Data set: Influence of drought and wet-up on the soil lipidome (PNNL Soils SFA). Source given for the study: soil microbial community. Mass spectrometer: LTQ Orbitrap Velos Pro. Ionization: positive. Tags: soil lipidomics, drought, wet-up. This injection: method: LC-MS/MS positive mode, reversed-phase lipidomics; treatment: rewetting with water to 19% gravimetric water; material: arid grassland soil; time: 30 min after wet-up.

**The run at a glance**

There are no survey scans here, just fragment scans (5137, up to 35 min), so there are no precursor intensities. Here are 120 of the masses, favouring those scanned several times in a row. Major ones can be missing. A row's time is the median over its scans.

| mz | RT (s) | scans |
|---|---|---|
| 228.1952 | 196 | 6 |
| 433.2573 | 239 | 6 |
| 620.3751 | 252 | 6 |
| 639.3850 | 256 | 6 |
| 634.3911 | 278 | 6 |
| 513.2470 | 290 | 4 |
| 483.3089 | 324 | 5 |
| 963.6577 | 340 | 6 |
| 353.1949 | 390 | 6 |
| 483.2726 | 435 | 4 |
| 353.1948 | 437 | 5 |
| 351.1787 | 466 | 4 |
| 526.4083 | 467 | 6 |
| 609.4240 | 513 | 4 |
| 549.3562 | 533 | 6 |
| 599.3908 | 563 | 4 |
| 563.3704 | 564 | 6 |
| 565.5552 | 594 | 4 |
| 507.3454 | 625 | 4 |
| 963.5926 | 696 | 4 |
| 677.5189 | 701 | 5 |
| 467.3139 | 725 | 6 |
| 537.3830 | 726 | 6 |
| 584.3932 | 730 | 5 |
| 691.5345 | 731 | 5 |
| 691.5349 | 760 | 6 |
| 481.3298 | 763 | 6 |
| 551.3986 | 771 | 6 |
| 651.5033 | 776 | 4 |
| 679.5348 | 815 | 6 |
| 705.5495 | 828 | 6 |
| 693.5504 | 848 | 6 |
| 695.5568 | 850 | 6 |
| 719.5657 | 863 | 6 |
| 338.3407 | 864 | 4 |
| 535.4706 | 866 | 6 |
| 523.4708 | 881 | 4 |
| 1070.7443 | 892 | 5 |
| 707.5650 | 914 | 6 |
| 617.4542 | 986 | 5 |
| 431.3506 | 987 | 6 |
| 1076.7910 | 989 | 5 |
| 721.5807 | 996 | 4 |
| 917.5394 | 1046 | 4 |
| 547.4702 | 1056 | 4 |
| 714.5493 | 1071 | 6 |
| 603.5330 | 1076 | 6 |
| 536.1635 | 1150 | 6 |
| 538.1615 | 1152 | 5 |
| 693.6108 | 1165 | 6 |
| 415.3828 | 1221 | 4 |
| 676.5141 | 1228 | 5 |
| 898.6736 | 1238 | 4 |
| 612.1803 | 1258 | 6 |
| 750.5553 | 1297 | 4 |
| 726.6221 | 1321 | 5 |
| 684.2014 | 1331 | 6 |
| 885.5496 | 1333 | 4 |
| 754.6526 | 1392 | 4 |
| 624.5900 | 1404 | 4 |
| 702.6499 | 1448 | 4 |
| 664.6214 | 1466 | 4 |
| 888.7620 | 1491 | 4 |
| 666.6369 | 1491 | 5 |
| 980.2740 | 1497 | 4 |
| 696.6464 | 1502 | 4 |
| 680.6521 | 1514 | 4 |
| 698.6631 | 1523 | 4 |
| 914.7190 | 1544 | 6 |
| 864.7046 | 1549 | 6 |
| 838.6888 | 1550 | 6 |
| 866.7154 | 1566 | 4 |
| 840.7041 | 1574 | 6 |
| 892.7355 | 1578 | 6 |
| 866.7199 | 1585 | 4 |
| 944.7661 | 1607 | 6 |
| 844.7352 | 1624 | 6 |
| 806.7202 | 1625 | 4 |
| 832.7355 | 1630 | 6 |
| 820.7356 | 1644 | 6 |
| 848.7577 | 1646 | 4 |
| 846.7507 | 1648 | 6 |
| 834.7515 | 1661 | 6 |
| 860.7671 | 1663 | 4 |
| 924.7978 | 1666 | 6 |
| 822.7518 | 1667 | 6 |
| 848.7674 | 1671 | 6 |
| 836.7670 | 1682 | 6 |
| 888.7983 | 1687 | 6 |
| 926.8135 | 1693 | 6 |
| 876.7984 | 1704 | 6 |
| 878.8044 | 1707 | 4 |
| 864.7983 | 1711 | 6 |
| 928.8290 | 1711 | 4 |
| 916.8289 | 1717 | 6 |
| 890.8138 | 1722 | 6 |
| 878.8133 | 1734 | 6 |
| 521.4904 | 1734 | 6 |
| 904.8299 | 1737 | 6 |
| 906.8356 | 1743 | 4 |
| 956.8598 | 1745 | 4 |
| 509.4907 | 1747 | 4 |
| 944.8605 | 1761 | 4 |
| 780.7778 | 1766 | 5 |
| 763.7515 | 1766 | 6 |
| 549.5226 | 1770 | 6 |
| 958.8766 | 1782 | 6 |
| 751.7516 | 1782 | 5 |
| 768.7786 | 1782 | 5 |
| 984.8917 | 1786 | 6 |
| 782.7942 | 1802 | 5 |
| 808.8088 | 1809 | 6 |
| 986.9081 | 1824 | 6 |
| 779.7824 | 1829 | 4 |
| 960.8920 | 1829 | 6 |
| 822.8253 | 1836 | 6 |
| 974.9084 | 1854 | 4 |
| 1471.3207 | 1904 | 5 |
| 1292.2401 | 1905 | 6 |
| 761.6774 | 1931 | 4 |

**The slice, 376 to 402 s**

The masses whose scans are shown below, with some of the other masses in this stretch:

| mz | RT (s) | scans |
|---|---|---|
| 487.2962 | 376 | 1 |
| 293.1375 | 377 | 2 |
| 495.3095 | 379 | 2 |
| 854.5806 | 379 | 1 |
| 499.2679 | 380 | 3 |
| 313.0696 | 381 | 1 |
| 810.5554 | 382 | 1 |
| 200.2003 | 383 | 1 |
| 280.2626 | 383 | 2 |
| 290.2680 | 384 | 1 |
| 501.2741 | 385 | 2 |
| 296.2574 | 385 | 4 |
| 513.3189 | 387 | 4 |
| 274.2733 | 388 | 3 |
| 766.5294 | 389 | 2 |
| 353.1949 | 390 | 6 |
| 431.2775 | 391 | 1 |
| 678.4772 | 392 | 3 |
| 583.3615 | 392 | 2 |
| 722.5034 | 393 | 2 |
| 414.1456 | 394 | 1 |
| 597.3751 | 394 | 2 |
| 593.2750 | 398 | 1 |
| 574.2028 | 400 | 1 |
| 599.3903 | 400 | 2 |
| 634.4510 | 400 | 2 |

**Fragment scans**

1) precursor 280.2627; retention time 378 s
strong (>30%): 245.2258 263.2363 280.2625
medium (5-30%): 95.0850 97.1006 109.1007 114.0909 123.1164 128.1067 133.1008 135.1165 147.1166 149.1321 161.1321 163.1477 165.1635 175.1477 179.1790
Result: Ion formula C18H34NO+; adduct and structure open. Confidence 1.00.
Peak formulas, by exact mass:
  95.0850: C7H11+ loss of C11H23NO
  97.1006: C7H13+ loss of C11H21NO
  109.1007: C8H13+ loss of C10H21NO
  114.0909: C6H12NO+ loss of C12H22
  123.1164: C9H15+ loss of C9H19NO
  128.1067: C7H14NO+ loss of C11H20
  133.1008: C10H13+
  135.1165: C10H15+ loss of C8H19NO
  147.1166: C11H15+
  149.1321: C11H17+ loss of C7H17NO
  163.1477: C12H19+ loss of C6H15NO
  165.1635: C12H21+ loss of C6H13NO
  179.1790: C13H23+ loss of C5H11NO
  245.2258: C18H29+ loss of H2O + NH3
  263.2363: C18H31O+ loss of NH3
  280.2625: C18H34NO+ precursor

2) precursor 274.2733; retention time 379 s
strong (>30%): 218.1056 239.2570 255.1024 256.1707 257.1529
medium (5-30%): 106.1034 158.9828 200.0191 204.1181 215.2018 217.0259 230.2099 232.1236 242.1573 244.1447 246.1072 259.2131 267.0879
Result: Tentative composition C16H36NO2+. Some main peaks are unassigned, so the spectrum may be mixed.

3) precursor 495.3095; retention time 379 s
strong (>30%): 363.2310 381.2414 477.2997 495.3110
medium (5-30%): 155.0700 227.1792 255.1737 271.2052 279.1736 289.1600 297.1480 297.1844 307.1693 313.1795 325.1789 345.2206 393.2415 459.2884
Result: Ion formula C31H43O5+; adduct and structure open. This ion alone may not settle the call. Confidence 0.92.
Peak formulas, by exact mass:
  155.0700: C8H11O3+
  227.1792: C17H23+
  255.1737: C18H23O+
  271.2052: C19H27O+
  279.1736: C20H23O+
  297.1480: C19H21O3+ loss of C12H22O2
  297.1844: C20H25O2+ loss of C11H18O3
  307.1693: C21H23O2+ loss of C10H20O3
  313.1795: C20H25O3+ loss of C11H18O2
  325.1789: C21H25O3+ loss of C10H18O2
  345.2206: C25H29O+ loss of C6H14O4
  363.2310: C25H31O2+ loss of C6H12O3
  381.2414: C25H33O3+ loss of C6H10O2
  393.2415: C26H33O3+ loss of C5H10O2
  459.2884: C31H39O3+ loss of 2 H2O
  477.2997: C31H41O4+ loss of H2O
  495.3110: C31H43O5+ precursor

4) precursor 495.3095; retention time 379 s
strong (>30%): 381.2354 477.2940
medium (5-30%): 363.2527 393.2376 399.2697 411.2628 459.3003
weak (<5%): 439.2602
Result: Tentative composition C31H43O5+. This ion alone may not settle the call.

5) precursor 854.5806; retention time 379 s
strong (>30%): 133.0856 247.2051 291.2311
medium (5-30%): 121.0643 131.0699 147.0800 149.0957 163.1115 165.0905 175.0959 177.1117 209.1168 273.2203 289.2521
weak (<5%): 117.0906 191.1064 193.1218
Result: Tentatively CCCCCCCCCc1ccc(OCCOCCOCCOCCOCCOCCOCCOCCOCCOCCOCCOCCOCCOCCO)cc1 or a related isomer (C43H80O15, [M+NH4]+). Confidence 0.52. Class: Phenol ethers.
Ranked candidates for C43H80O15 [M+NH4]+:
  0.23 CCCCCCCCCc1ccc(OCCOCCOCCOCCOCCOCCOCCOCCOCCOCCOCCOCCOCCOCCO)cc1
  0.04 CCC(C)CCC(CC)c1ccc(OCCOCCOCCOCCOCCOCCOCCOCCOCCOCCOCCOCCOCCOCCO)cc1
  0.03 CCCCCCC(C)(C)c1ccc(OCCOCCOCCOCCOCCOCCOCCOCCOCCOCCOCCOCCOCCOCCO)cc1
  0.70 not listed
Peak formulas, by exact mass:
  117.0906: C6H13O2+
  121.0643: C8H9O+
  131.0699: C6H11O3+
  133.0856: C6H13O3+
  147.0800: C10H11O+
  149.0957: C10H13O+
  163.1115: C11H15O+
  165.0905: C10H13O2+
  175.0959: C8H15O4+
  177.1117: C8H17O4+
  191.1064: C12H15O2+
  193.1218: C12H17O2+
  209.1168: C12H17O3+
  247.2051: C17H27O+
  273.2203: C19H29O+
  289.2521: C20H33O+
  291.2311: C19H31O2+

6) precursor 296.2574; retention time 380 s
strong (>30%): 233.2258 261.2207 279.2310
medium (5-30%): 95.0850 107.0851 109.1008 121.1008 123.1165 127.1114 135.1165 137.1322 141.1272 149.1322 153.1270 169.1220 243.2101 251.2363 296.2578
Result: Ion formula C18H34NO2+; adduct and structure open. Confidence 0.99.
Peak formulas, by exact mass:
  95.0850: C7H11+
  107.0851: C8H11+ loss of C10H23NO2
  109.1008: C8H13+ loss of C10H21NO2
  121.1008: C9H13+ loss of C9H21NO2
  123.1165: C9H15+ loss of C9H19NO2
  127.1114: C8H15O+ loss of C10H19NO
  135.1165: C10H15+ loss of C8H19NO2
  137.1322: C10H17+ loss of C8H17NO2
  141.1272: C9H17O+ loss of C9H17NO
  149.1322: C11H17+ loss of C7H17NO2
  153.1270: C10H17O+ loss of C8H17NO
  169.1220: C10H17O2+ loss of C8H17N
  233.2258: C17H29+ loss of CH5NO2
  243.2101: C18H27+ loss of 2 H2O + NH3
  251.2363: C17H31O+ loss of CH3NO
  261.2207: C18H29O+ loss of H2O + NH3
  279.2310: C18H31O2+ loss of NH3
  296.2578: C18H34NO2+ precursor

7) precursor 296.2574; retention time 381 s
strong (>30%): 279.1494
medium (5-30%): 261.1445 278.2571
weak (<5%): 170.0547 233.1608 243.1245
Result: Tentative composition C18H34NO2+. Some main peaks are unassigned, so the spectrum may be mixed.

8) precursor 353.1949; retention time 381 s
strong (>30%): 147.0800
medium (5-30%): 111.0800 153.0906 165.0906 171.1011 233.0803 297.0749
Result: Ion C19H29O6+, likely [M+H]+ of C19H28O6; structure open. Confidence 0.97.
Peak formulas, by exact mass:
  111.0800: C7H11O+
  147.0800: C10H11O+
  153.0906: C9H13O2+
  165.0906: C10H13O2+ loss of C9H16O4
  171.1011: C9H15O3+ loss of C10H14O3

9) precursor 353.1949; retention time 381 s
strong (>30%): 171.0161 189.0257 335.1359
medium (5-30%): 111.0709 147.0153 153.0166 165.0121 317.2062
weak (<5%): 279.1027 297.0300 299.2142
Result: Ion formula C19H29O6+; adduct and structure open. A better scan would help confirm this. Some main peaks are unassigned, so the spectrum may be mixed.

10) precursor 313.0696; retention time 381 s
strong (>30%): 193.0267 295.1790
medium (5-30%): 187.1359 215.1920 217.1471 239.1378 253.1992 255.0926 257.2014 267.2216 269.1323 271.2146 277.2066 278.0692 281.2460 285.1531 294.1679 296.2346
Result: Tentative composition C17H13O6+. Some main peaks are unassigned, so the spectrum may be mixed.

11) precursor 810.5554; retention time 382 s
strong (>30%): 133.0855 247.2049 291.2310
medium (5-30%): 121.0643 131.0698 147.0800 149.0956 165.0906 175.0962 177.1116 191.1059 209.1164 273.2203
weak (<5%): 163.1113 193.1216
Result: Tentatively CCCCCCCCCc1ccc(OCCOCCOCCOCCOCCOCCOCCOCCOCCOCCOCCOCCOCCO)cc1 or a related isomer (C41H76O14, [M+NH4]+). Confidence 0.53.
Ranked candidates for C41H76O14 [M+NH4]+:
  0.38 CCCCCCCCCc1ccc(OCCOCCOCCOCCOCCOCCOCCOCCOCCOCCOCCOCCOCCO)cc1
  0.06 CCC(C)CCC(CC)c1ccc(OCCOCCOCCOCCOCCOCCOCCOCCOCCOCCOCCOCCOCCO)cc1
  0.05 CCCCCCC(C)(C)c1ccc(OCCOCCOCCOCCOCCOCCOCCOCCOCCOCCOCCOCCOCCO)cc1
  0.04 CCCCCC(C)(CC)c1ccc(OCCOCCOCCOCCOCCOCCOCCOCCOCCOCCOCCOCCOCCO)cc1
  0.47 not listed
Peak formulas, by exact mass:
  121.0643: C8H9O+
  131.0698: C6H11O3+
  133.0855: C6H13O3+
  147.0800: C10H11O+
  149.0956: C10H13O+
  163.1113: C11H15O+
  165.0906: C10H13O2+
  175.0962: C8H15O4+
  177.1116: C8H17O4+
  191.1059: C12H15O2+
  193.1216: C12H17O2+
  209.1164: C12H17O3+
  247.2049: C17H27O+
  273.2203: C19H29O+
  291.2310: C19H31O2+

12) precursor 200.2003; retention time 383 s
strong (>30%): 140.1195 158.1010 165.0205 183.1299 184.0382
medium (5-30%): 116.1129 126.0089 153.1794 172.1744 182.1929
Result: Ion formula C12H26NO+; adduct and structure open. Some main peaks are unassigned, so the spectrum may be mixed.

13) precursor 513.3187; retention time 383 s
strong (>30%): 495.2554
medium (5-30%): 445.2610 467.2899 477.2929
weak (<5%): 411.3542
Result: Ion formula C31H45O6+; adduct and structure open. A better scan would help confirm this. Some main peaks are unassigned, so the spectrum may be mixed.

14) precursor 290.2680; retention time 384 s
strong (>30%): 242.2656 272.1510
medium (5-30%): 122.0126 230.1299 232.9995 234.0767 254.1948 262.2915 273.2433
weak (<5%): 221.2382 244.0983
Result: Tentative composition C16H36NO3+. Some main peaks are unassigned, so the spectrum may be mixed.

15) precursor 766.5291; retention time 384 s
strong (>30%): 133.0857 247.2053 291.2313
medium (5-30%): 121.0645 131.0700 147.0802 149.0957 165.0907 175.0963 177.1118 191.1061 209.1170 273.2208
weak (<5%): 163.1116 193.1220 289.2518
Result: Tentatively CCCCCCCCCc1ccc(OCCOCCOCCOCCOCCOCCOCCOCCOCCOCCOCCOCCO)cc1 or a related isomer (C39H72O13, [M+NH4]+). Confidence 0.53. Class: Phenol ethers.
Ranked candidates for C39H72O13 [M+NH4]+:
  0.36 CCCCCCCCCc1ccc(OCCOCCOCCOCCOCCOCCOCCOCCOCCOCCOCCOCCO)cc1
  0.04 CCC(C)CCC(CC)c1ccc(OCCOCCOCCOCCOCCOCCOCCOCCOCCOCCOCCOCCO)cc1
  0.03 CCCCCCC(C)(C)c1ccc(OCCOCCOCCOCCOCCOCCOCCOCCOCCOCCOCCOCCO)cc1
  0.57 not listed
Peak formulas, by exact mass:
  121.0645: C8H9O+
  131.0700: C6H11O3+
  133.0857: C6H13O3+
  147.0802: C10H11O+
  149.0957: C10H13O+
  163.1116: C11H15O+
  165.0907: C10H13O2+
  175.0963: C8H15O4+
  177.1118: C8H17O4+
  191.1061: C12H15O2+
  193.1220: C12H17O2+
  209.1170: C12H17O3+
  247.2053: C17H27O+
  273.2208: C19H29O+
  289.2518: C20H33O+
  291.2313: C19H31O2+

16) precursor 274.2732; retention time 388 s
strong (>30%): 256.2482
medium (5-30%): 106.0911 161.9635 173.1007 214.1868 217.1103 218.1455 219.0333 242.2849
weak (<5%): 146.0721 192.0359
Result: Tentative composition C16H36NO2+. A better scan would help confirm this. Some main peaks are unassigned, so the spectrum may be mixed.

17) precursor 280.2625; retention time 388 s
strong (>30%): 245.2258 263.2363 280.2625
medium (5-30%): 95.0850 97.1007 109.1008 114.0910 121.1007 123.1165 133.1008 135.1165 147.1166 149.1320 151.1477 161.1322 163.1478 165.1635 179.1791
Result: Ion C18H34NO+, likely [M+H]+ of C18H33NO; structure open. Confidence 0.88.
Peak formulas, by exact mass:
  95.0850: C7H11+ loss of C11H23NO
  97.1007: C7H13+ loss of C11H21NO
  109.1008: C8H13+ loss of C10H21NO
  114.0910: C6H12NO+ loss of C12H22
  121.1007: C9H13+ loss of C9H21NO
  123.1165: C9H15+ loss of C9H19NO
  133.1008: C10H13+
  135.1165: C10H15+ loss of C8H19NO
  147.1166: C11H15+
  149.1320: C11H17+ loss of C7H17NO
  151.1477: C11H19+ loss of C7H15NO
  163.1478: C12H19+ loss of C6H15NO
  165.1635: C12H21+ loss of C6H13NO
  179.1791: C13H23+ loss of C5H11NO
  245.2258: C18H29+ loss of H2O + NH3
  263.2363: C18H31O+ loss of NH3
  280.2625: C18H34NO+ precursor

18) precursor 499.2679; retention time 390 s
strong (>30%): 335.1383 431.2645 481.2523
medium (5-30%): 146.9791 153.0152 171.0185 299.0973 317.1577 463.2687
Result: Tentative composition C29H39O7+. A better scan would help confirm this.

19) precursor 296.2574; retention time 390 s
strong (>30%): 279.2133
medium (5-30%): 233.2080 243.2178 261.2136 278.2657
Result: Tentative composition C18H34NO2+. A better scan would help confirm this. Some main peaks are unassigned, so the spectrum may be mixed.

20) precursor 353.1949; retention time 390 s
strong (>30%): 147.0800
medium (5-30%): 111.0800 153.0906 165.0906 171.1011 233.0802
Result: Ion C19H29O6+, likely [M+H]+ of C19H28O6; structure open. Confidence 0.97.
Peak formulas, by exact mass:
  111.0800: C7H11O+
  147.0800: C10H11O+
  153.0906: C9H13O2+
  165.0906: C10H13O2+ loss of C9H16O4
  171.1011: C9H15O3+ loss of C10H14O3

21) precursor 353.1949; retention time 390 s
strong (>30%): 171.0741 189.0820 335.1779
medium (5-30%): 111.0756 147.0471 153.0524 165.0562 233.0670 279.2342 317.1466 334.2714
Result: Ion formula C19H29O6+; adduct and structure open. A better scan would help confirm this. Some main peaks are unassigned, so the spectrum may be mixed.

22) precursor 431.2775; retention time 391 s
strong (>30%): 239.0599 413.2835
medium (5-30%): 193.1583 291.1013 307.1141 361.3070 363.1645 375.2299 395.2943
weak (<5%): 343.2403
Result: Tentative composition C26H39O5+. A better scan would help confirm this. Some main peaks are unassigned, so the spectrum may be mixed.

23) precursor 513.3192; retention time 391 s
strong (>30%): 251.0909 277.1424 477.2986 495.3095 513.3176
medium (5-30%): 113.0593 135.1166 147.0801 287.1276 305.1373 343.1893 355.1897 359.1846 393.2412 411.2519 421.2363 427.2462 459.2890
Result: Ion formula C31H45O6+; adduct and structure open. Confidence 0.99.
Peak formulas, by exact mass:
  113.0593: C6H9O2+
  135.1166: C10H15+
  147.0801: C10H11O+
  251.0909: C13H15O5+
  277.1424: C16H21O4+
  287.1276: C17H19O4+
  305.1373: C17H21O5+
  343.1893: C21H27O4+ loss of C10H18O2
  355.1897: C22H27O4+ loss of C9H18O2
  359.1846: C21H27O5+ loss of C10H18O
  393.2412: C26H33O3+ loss of C5H12O3
  411.2519: C26H35O4+ loss of C5H10O2
  427.2462: C26H35O5+ loss of C5H10O
  459.2890: C31H39O3+ loss of 3 H2O
  477.2986: C31H41O4+ loss of 2 H2O
  495.3095: C31H43O5+ loss of H2O
  513.3176: C31H45O6+ precursor

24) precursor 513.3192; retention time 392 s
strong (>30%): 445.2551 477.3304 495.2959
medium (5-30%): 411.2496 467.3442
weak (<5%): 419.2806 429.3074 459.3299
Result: Ion formula C31H45O6+; adduct and structure open. A better scan would help confirm this. Some main peaks are unassigned, so the spectrum may be mixed.

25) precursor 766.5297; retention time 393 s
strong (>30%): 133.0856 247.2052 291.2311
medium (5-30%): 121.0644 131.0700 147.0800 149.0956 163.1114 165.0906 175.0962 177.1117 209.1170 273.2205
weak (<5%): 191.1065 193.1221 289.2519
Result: Tentatively CCCCCCCCCc1ccc(OCCOCCOCCOCCOCCOCCOCCOCCOCCOCCOCCOCCO)cc1 or a related isomer (C39H72O13, [M+NH4]+). Confidence 0.53.
Ranked candidates for C39H72O13 [M+NH4]+:
  0.36 CCCCCCCCCc1ccc(OCCOCCOCCOCCOCCOCCOCCOCCOCCOCCOCCOCCO)cc1
  0.04 CCC(C)CCC(CC)c1ccc(OCCOCCOCCOCCOCCOCCOCCOCCOCCOCCOCCOCCO)cc1
  0.03 CCCCCCC(C)(C)c1ccc(OCCOCCOCCOCCOCCOCCOCCOCCOCCOCCOCCOCCO)cc1
  0.57 not listed
Peak formulas, by exact mass:
  121.0644: C8H9O+
  131.0700: C6H11O3+
  133.0856: C6H13O3+
  147.0800: C10H11O+
  149.0956: C10H13O+
  163.1114: C11H15O+
  165.0906: C10H13O2+
  175.0962: C8H15O4+
  177.1117: C8H17O4+
  191.1065: C12H15O2+
  193.1221: C12H17O2+
  209.1170: C12H17O3+
  247.2052: C17H27O+
  273.2205: C19H29O+
  289.2519: C20H33O+
  291.2311: C19H31O2+

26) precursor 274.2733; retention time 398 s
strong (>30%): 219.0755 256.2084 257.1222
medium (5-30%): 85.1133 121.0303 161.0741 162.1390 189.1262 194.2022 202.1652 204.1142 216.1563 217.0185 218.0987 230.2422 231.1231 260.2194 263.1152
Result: Tentative composition C16H36NO2+. Some main peaks are unassigned, so the spectrum may be mixed.

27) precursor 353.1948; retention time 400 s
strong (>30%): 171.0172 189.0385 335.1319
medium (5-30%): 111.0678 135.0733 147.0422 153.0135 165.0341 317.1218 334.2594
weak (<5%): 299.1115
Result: Ion formula C19H29O6+; adduct and structure open. A better scan would help confirm this. Some main peaks are unassigned, so the spectrum may be mixed.

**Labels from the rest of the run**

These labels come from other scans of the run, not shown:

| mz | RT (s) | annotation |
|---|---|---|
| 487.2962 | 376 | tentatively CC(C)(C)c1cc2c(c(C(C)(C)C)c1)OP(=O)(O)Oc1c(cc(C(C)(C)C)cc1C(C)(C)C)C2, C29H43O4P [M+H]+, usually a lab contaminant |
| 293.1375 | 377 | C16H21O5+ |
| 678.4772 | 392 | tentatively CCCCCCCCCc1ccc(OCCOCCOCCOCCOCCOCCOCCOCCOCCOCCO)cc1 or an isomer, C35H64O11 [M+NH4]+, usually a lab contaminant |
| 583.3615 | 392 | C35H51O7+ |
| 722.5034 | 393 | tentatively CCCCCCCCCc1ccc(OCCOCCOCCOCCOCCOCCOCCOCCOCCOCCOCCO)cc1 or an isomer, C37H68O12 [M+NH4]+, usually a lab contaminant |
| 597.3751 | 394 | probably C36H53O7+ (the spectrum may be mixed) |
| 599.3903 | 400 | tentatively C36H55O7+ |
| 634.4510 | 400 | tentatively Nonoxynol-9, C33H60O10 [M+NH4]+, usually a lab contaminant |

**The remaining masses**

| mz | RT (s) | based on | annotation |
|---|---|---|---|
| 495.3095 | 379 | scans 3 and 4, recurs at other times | probably C31H43O5+ (perhaps background, or a peak's tail) |
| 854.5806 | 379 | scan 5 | tentatively CCCCCCCCCc1ccc(OCCOCCOCCOCCOCCOCCOCCOCCOCCOCCOCCOCCOCCOCCO)cc1 or an isomer, C43H80O15 [M+NH4]+, usually a lab contaminant |
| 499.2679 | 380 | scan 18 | tentatively C29H39O7+ |
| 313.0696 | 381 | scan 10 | tentatively C17H13O6+ (the spectrum may be mixed) |
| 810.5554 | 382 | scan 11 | tentatively CCCCCCCCCc1ccc(OCCOCCOCCOCCOCCOCCOCCOCCOCCOCCOCCOCCOCCO)cc1 or an isomer, C41H76O14 [M+NH4]+, usually a lab contaminant |
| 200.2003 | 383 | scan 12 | probably C12H26NO+ (the spectrum may be mixed) |
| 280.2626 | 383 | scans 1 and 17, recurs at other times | probably C18H33NO [M+H]+ (perhaps background, or a peak's tail) |
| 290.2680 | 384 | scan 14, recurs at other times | tentatively C16H36NO3+ (the spectrum may be mixed) (perhaps background, or a peak's tail) |
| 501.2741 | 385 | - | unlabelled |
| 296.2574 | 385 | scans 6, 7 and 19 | C18H34NO2+ |
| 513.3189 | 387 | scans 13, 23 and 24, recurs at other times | probably C31H45O6+ (the spectrum may be mixed) (perhaps background, or a peak's tail) |
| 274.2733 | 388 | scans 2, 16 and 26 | tentatively C16H36NO2+ (the spectrum may be mixed) |
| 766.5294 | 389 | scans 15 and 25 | tentatively CCCCCCCCCc1ccc(OCCOCCOCCOCCOCCOCCOCCOCCOCCOCCOCCOCCO)cc1 or an isomer, C39H72O13 [M+NH4]+, usually a lab contaminant |
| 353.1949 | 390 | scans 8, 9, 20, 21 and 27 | probably C19H28O6 [M+H]+ |
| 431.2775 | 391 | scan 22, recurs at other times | tentatively C26H39O5+ (the spectrum may be mixed) (perhaps background, or a peak's tail) |
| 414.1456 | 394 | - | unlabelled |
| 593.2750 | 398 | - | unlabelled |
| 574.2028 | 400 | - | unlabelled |